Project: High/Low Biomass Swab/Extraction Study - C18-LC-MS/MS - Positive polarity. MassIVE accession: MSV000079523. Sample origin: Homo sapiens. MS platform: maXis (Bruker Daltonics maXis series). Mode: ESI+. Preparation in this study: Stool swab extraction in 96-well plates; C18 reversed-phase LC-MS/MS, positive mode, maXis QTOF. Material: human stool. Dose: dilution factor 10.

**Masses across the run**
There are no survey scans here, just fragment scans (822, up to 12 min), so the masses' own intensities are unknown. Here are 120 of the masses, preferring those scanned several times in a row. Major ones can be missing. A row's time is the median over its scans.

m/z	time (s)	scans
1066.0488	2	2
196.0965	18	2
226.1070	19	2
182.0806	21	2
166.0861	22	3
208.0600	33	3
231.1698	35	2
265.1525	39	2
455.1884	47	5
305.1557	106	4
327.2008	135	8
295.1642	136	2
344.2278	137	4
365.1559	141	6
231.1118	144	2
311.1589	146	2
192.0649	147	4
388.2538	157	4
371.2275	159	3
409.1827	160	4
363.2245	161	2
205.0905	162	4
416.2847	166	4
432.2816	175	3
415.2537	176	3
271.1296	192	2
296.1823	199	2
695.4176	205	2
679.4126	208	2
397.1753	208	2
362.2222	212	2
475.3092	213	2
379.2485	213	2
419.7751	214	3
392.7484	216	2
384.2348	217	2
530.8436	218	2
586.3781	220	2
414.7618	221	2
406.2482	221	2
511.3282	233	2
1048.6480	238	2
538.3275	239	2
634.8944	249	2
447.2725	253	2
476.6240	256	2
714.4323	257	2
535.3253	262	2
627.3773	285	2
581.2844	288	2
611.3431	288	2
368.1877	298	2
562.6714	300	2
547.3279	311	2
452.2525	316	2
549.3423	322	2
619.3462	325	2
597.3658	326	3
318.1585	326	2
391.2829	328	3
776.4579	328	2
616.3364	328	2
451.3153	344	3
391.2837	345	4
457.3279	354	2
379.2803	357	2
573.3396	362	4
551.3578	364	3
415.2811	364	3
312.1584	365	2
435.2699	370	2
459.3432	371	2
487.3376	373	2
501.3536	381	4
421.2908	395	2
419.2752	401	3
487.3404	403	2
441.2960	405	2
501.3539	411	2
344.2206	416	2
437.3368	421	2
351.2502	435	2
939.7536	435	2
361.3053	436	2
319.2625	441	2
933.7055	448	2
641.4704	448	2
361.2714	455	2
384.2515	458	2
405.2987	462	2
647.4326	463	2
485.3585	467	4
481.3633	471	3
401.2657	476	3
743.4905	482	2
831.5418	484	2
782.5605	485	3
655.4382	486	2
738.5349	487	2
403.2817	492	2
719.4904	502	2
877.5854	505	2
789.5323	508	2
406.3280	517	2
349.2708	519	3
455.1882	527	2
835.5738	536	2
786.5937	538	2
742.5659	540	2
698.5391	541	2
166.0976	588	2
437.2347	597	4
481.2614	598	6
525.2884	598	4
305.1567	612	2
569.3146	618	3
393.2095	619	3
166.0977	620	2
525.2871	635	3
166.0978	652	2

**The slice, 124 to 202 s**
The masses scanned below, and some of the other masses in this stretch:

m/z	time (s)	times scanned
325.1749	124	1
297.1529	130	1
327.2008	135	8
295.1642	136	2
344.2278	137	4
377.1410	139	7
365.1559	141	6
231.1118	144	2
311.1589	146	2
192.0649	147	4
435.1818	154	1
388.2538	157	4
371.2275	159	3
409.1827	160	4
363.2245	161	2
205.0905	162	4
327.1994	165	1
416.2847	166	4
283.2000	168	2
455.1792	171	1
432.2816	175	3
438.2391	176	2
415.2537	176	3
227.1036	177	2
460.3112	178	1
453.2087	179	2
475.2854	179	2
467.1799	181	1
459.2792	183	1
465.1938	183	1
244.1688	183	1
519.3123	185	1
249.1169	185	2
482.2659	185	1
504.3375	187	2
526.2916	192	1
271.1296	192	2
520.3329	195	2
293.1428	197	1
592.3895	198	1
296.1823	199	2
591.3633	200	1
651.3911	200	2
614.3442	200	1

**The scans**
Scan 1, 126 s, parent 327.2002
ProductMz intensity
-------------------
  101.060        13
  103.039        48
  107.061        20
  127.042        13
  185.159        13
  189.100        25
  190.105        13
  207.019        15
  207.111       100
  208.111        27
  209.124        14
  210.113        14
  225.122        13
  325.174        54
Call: Fragments with one fitting formula: 103.039 C4H7O3+. Formula: undetermined. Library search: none.

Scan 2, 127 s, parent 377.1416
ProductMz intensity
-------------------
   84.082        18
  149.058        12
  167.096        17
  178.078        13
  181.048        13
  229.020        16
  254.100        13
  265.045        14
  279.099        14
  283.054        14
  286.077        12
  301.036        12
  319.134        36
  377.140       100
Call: Losses from the precursor: C3H9NO2 to 286.077. Formula: undetermined. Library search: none.

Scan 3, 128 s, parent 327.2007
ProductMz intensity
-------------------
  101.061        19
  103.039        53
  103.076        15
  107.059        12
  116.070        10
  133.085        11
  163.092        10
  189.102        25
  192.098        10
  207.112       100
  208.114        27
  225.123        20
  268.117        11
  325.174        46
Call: Best ion formula, uncertain: C14H31O8+. This scan alone may not settle the call. Much of the strong signal is not assigned to this ion.

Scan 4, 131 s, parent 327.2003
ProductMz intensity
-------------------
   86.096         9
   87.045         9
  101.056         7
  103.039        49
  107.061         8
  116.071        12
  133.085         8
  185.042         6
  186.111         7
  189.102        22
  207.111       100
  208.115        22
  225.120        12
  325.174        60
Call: Best ion formula, uncertain: C14H31O8+. This scan alone may not settle the call. Much of the strong signal is not assigned to this ion.

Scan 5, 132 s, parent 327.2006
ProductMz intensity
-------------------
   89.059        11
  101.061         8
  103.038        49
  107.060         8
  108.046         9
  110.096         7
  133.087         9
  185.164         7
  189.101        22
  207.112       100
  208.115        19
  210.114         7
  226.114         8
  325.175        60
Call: Best ion formula, uncertain: C14H31O8+. This scan alone may not settle the call. Much of the strong signal is not assigned to this ion.

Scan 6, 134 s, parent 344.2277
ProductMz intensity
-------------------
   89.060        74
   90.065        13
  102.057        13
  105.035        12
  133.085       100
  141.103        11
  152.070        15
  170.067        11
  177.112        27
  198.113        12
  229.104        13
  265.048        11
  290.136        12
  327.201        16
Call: [M+NH4]+ of C14H30O8; best candidate, uncertain: heptaethylene glycol, OCCOCCOCCOCCOCCOCCOCCO. Confidence 0.58.
Structure candidates for C14H30O8 [M+NH4]+, most likely first: heptaethylene glycol, OCCOCCOCCOCCOCCOCCOCCO (0.58) | something else (0.42)
Fragment ions: m/z 327.201 C14H31O8+ (NH3 lost) | m/z 177.112 C8H17O4+ | m/z 152.070 C8H10NO2+ | m/z 133.085 C6H13O3+ | m/z 89.060 C4H9O2+

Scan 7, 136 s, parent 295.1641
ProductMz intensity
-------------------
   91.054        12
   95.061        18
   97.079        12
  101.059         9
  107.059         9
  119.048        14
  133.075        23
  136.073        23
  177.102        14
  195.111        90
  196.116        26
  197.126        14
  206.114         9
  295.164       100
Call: Likely formula C15H22N2O4 ([M+H]+, ion C15H23N2O4+). Confidence 0.85.
Fragment ions: m/z 295.164 precursor | m/z 197.126 C10H17N2O2+ (C5H6O2 lost) | m/z 195.111 C10H15N2O2+ (C5H8O2 lost) | m/z 177.102 C10H13N2O+ (C5H10O3 lost) | m/z 133.075 C8H9N2+ (C7H14O4 lost) | m/z 119.048 C8H7O+ (C7H16N2O3 lost) | m/z 101.059 C5H9O2+ (C10H14N2O2 lost) | m/z 91.054 C7H7+

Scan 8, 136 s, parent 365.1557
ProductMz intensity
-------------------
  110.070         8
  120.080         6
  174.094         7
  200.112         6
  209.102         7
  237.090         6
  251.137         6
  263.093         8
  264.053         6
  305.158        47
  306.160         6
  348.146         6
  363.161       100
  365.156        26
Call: Appears at about the same time as scan 6, and together they fit one molecule, C14H30O8, as [M+NH4]+ there and [M+K]+ here. So this ion is probably C14H30KO8+.

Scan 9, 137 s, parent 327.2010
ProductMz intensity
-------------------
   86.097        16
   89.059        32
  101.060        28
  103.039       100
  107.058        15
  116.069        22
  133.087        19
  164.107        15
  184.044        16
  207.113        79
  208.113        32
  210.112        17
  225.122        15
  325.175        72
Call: Comes out with scan 6, and together they fit one molecule, C14H30O8, as [M+NH4]+ there and [M+H]+ here. Going by this scan only: Fragments with one fitting formula: 103.039 C4H7O3+, 101.060 C5H9O2+, 89.059 C4H9O2+. Often a marker: 89.059 (polyethylene glycol unit); isomers are possible. Formula: undetermined. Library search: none.

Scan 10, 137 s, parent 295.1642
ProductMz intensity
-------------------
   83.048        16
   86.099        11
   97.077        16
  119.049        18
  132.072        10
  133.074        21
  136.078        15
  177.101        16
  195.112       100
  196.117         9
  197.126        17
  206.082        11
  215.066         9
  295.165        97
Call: Likely formula C15H22N2O4 ([M+H]+, ion C15H23N2O4+). Confidence 0.82.
Fragment ions: m/z 295.165 precursor | m/z 195.112 C10H15N2O2+ (C5H8O2 lost) | m/z 177.101 C10H13N2O+ (C5H10O3 lost) | m/z 119.049 C8H7O+ (C7H16N2O3 lost) | m/z 97.077 C5H9N2+ (C10H14O4 lost)

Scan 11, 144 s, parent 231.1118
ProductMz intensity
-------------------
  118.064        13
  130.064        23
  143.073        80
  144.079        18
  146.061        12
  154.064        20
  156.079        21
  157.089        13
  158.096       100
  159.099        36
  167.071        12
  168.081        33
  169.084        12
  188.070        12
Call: [M+H]+ of C13H14N2O2, probably Tetrahydroharman-3-carboxylic acid, CC1NC(C(=O)O)Cc2c1[nH]c1ccccc21. Confidence 0.71. Likely class: Harmala alkaloids.
Structure candidates for C13H14N2O2 [M+H]+, most likely first: Tetrahydroharman-3-carboxylic acid, CC1NC(C(=O)O)Cc2c1[nH]c1ccccc21 (0.71) | CC1c2c([nH]c3ccccc23)CNC1C(=O)O (0.04) | something else (0.25)
Fragment ions: m/z 188.070 C11H10NO2+ (C2H5N lost) | m/z 168.081 C12H10N+ (CH5NO2 lost) | m/z 158.096 C11H12N+ (C2H3NO2 lost) | m/z 157.089 C11H11N+• | m/z 156.079 C11H10N+ (C2H5NO2 lost) | m/z 154.064 C11H8N+ (C2H7NO2 lost) | m/z 143.073 C10H9N+• | m/z 130.064 C9H8N+ indolylmethyl (quinolinium) | m/z 118.064 C8H8N+ (C5H7NO2 lost)

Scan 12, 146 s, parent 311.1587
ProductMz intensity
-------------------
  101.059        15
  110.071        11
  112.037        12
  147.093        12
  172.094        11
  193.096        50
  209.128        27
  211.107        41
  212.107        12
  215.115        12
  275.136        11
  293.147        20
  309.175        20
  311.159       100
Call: Losses from the precursor: H2O to 293.147. Formula candidates: C15H23N2O5+ 0.79. The first would be C15H22N2O5 as [M+H]+. Under C15H23N2O5+: fragment formulas: 293.147 C15H21N2O4+, 211.107 C10H15N2O3+, 209.128 C11H17N2O2+, 193.096 C10H13N2O2+, 101.059 C5H9O2+. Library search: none.

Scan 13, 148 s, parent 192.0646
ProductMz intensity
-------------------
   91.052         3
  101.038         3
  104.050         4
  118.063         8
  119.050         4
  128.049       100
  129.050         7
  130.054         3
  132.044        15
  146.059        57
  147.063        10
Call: Ion formula C10H10NO3+; adduct and structure open. This scan alone may not settle the call. Confidence 0.98.
Structure candidates for C10H9NO3 [M+H]+, most likely first: (2-oxo-2,3-dihydro-1H-indol-3-yl)acetic acid, O=C(O)CC1C(O)=Nc2ccccc21 (0.10) | something else (0.90)
Fragment ions: m/z 146.059 C9H8NO+ (CH2O2 lost) | m/z 132.044 C8H6NO+ (C2H4O2 lost) | m/z 128.049 C9H6N+ (CH2O2 + H2O lost)

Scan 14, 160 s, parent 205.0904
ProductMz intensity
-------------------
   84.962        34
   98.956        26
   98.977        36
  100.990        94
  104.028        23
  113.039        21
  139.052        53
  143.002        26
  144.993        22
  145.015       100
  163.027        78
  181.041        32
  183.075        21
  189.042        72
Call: Formula: undetermined. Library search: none.

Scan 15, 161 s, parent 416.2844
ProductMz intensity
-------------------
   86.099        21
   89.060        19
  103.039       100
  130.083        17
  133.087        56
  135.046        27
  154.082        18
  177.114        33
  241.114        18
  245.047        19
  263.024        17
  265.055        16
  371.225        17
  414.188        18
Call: Losses from the precursor: C2H7N to 371.225. Fragments with one fitting formula: 103.039 C4H7O3+, 89.060 C4H9O2+. Often a marker: 89.060 (polyethylene glycol unit); isomers are possible. Formula: undetermined. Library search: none.

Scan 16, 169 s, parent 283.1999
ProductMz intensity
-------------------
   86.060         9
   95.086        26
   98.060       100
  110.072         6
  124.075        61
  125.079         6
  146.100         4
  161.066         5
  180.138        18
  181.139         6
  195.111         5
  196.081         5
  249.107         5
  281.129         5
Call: Best ion formula, uncertain: C15H27N2O3+. Confidence 0.55.
Structure candidates for C15H26N2O3 [M+H]+, most likely first: Cadiamine, OCC1CC(C2CCCC(O)=N2)CN2CCC(O)CC12 (0.15) | something else (0.85)
Fragment ions: m/z 180.138 C11H18NO+ (C4H9NO2 lost) | m/z 124.075 C7H10NO+ (C8H17NO2 lost) | m/z 98.060 C5H8NO+ (C10H19NO2 lost) | m/z 95.086 C7H11+ (C8H16N2O3 lost) | m/z 86.060 C4H8NO+ (C11H19NO2 lost)

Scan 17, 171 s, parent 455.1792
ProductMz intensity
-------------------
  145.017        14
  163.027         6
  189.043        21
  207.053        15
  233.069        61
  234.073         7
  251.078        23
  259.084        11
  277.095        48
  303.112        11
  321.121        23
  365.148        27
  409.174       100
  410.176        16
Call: Likely metal adduct ion. Confidence 0.56.

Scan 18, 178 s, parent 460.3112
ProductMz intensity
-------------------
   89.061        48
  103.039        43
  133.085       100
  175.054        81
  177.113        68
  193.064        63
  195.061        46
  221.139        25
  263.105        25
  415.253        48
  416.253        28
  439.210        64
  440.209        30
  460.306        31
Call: Losses from the precursor: C2H7N to 415.253. Fragments with one fitting formula: 103.039 C4H7O3+. Formula: undetermined. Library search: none.

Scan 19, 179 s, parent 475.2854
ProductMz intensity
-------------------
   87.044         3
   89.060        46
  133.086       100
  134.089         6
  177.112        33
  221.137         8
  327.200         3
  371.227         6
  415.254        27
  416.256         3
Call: [M+NH4]+ of C19H39NO11, probably NC(=O)OCCOCCOCCOCCOCCOCCOCCOCCOCCO. Confidence 0.72.
Structure candidates for C19H39NO11 [M+NH4]+, most likely first: NC(=O)OCCOCCOCCOCCOCCOCCOCCOCCOCCO (0.72) | something else (0.28)
Fragment ions: m/z 415.254 C18H39O10+ from *OCCOCCOCCOCCOCCOCCOCCOCCOCCO | m/z 371.227 C16H35O9+ from *OCCOCCOCCOCCOCCOCCOCCOCCO | m/z 221.137 C10H21O5+ from *CCOCCOCCOCCOCCO | m/z 177.112 C8H17O4+ from *CCOCCOCCOCCO | m/z 133.086 C6H13O3+ from *CCOCCOCCO | m/z 89.060 C4H9O2+ from *CCOCCO

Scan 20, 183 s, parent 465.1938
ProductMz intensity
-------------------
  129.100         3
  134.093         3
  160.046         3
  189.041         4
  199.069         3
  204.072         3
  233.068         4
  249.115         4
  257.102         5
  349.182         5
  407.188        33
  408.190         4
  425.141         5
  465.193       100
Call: Formula: undetermined. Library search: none.

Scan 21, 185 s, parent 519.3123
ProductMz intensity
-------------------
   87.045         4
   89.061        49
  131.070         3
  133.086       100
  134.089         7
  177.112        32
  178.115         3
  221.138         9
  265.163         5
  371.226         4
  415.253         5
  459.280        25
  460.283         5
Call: Likely formula C21H43NO12 ([M+NH4]+, ion C21H47N2O12+).

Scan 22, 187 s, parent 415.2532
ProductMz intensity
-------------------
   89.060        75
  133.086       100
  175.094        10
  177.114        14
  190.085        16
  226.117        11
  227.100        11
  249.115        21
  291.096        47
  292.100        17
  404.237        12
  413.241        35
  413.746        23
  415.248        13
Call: [M+H]+ of C18H38O10, probably Nonaethylene glycol, OCCOCCOCCOCCOCCOCCOCCOCCOCCO.

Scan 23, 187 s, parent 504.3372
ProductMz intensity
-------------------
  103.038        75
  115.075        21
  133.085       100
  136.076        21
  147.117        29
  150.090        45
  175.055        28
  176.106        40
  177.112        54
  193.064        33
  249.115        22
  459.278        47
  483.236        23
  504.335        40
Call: Best ion formula, uncertain: C22H50NO11+. The call may need more than this one scan. Confidence 0.56.
Fragment ions: m/z 504.335 precursor | m/z 459.278 C20H43O11+ (C2H7N lost) | m/z 193.064 C14H9O+ | m/z 177.112 C8H17O4+ | m/z 176.106 C11H14NO+ | m/z 147.117 C11H15+ | m/z 133.085 C6H13O3+ | m/z 115.075 C6H11O2+ | m/z 103.038 C4H7O3+

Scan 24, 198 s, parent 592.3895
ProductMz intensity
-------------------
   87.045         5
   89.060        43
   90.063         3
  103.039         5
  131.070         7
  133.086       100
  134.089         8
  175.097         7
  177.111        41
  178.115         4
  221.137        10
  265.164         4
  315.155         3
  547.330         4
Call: Likely formula C26H54O13 ([M+NH4]+, ion C26H58NO13+). Confidence 0.76. Likely class: Organooxygen compounds.
Structure candidates for C26H54O13 [M+NH4]+, most likely first: CCOCCOCCOCCOCCOCCOCCOCCOCCOCCOCCOCCOCCO (0.43) | OCCOCCOCCOCCOCCOCCCCOCCOCCOCCOCCOCCOCCO (0.05) | something else (0.52)
Fragment ions: m/z 547.330 C24H51O13+ (C2H7N lost) | m/z 265.164 C12H25O6+ | m/z 221.137 C10H21O5+ | m/z 177.111 C8H17O4+ | m/z 175.097 C8H15O4+ | m/z 133.086 C6H13O3+ | m/z 131.070 C6H11O3+ | m/z 103.039 C4H7O3+ | m/z 89.060 C4H9O2+

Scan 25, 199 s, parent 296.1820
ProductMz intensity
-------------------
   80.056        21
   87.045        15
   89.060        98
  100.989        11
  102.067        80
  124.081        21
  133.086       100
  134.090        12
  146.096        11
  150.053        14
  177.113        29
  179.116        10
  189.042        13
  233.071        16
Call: Fragments with one fitting formula: 133.086 C6H13O3+, 89.060 C4H9O2+. Often a marker: 133.086 (polyethylene glycol unit), 89.060 (polyethylene glycol unit); isomers are possible. Formula: undetermined. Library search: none.

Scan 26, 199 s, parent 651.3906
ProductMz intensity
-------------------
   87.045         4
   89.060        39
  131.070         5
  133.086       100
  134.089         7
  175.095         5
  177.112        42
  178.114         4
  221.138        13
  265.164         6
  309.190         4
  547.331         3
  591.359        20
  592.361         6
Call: Fragments with one fitting formula: 133.086 C6H13O3+, 131.070 C6H11O3+. Often a marker: 133.086 (polyethylene glycol unit); isomers are possible. Formula: undetermined. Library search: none.

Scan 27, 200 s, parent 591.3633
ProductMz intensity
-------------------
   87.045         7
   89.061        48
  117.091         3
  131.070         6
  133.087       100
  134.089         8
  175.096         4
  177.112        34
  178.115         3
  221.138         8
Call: Fragments with one fitting formula: 131.070 C6H11O3+, 87.045 C4H7O2+. Formula: undetermined. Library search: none.

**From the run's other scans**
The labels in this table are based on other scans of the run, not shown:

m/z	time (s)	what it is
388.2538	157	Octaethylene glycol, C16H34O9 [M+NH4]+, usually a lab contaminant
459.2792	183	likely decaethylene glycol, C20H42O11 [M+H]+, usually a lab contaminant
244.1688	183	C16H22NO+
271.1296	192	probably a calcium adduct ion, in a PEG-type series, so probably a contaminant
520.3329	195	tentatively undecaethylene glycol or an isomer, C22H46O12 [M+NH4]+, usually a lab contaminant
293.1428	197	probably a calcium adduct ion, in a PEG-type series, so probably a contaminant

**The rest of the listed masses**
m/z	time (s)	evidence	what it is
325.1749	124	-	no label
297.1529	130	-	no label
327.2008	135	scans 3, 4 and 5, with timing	probably [M+H]+ of the molecule that gives 344.2278 (tentatively heptaethylene glycol), usually a lab contaminant
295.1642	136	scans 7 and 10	probably C15H22N2O4 [M+H]+
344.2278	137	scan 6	tentatively heptaethylene glycol, C14H30O8 [M+NH4]+, usually a lab contaminant
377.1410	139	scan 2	no label
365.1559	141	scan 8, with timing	probably [M+K]+ of the molecule that gives 344.2278 (tentatively heptaethylene glycol), usually a lab contaminant
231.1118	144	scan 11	likely Tetrahydroharman-3-carboxylic acid, C13H14N2O2 [M+H]+
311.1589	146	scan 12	no label
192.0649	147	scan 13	probably C10H10NO3+
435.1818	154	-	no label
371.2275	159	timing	probably [M+H]+ of the molecule that gives 388.2538 (Octaethylene glycol), usually a lab contaminant
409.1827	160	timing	probably [M+K]+ of the molecule that gives 388.2538 (Octaethylene glycol), usually a lab contaminant
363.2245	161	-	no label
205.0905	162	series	likely an ethoxylated polymer, one of a series with steps of C2H4O
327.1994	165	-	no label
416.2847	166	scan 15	no label
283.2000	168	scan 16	tentatively C15H27N2O3+
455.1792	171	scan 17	probably a metal adduct ion
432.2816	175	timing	probably [M+NH4]+ of the molecule that gives 415.2537 (likely Nonaethylene glycol), usually a lab contaminant
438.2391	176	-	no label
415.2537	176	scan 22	likely Nonaethylene glycol, C18H38O10 [M+H]+, usually a lab contaminant
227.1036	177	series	likely an ethoxylated polymer, one of a series with steps of C2H4O
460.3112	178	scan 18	no label
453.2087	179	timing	probably [M+K]+ of the molecule that gives 415.2537 (likely Nonaethylene glycol), usually a lab contaminant
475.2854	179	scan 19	likely NC(=O)OCCOCCOCCOCCOCCOCCOCCOCCOCCO, C19H39NO11 [M+NH4]+, usually a lab contaminant
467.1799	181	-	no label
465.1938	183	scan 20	no label
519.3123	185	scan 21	probably C21H43NO12 [M+NH4]+
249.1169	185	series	likely an ethoxylated polymer, one of a series with steps of C2H4O
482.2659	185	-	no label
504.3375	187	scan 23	tentatively C22H50NO11+
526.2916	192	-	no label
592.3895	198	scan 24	probably C26H54O13 [M+NH4]+
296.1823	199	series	likely an ethoxylated polymer, one of a series with steps of C2H4O
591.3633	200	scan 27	no label
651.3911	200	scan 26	no label
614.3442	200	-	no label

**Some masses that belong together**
- At 137 s, 3 masses probably come from one molecule, tentatively heptaethylene glycol (C14H30O8), usually a lab contaminant: 344.2278 [M+NH4]+, 327.2008 [M+H]+ and 365.1559 [M+K]+.
- At 157 s, 3 masses probably come from one molecule, Octaethylene glycol (C16H34O9), usually a lab contaminant: 388.2538 [M+NH4]+, 371.2275 [M+H]+ and 409.1827 [M+K]+.
- At 176 s, 3 masses probably come from one molecule, likely Nonaethylene glycol (C18H38O10), usually a lab contaminant: 415.2537 [M+H]+, 432.2816 [M+NH4]+ and 453.2087 [M+K]+.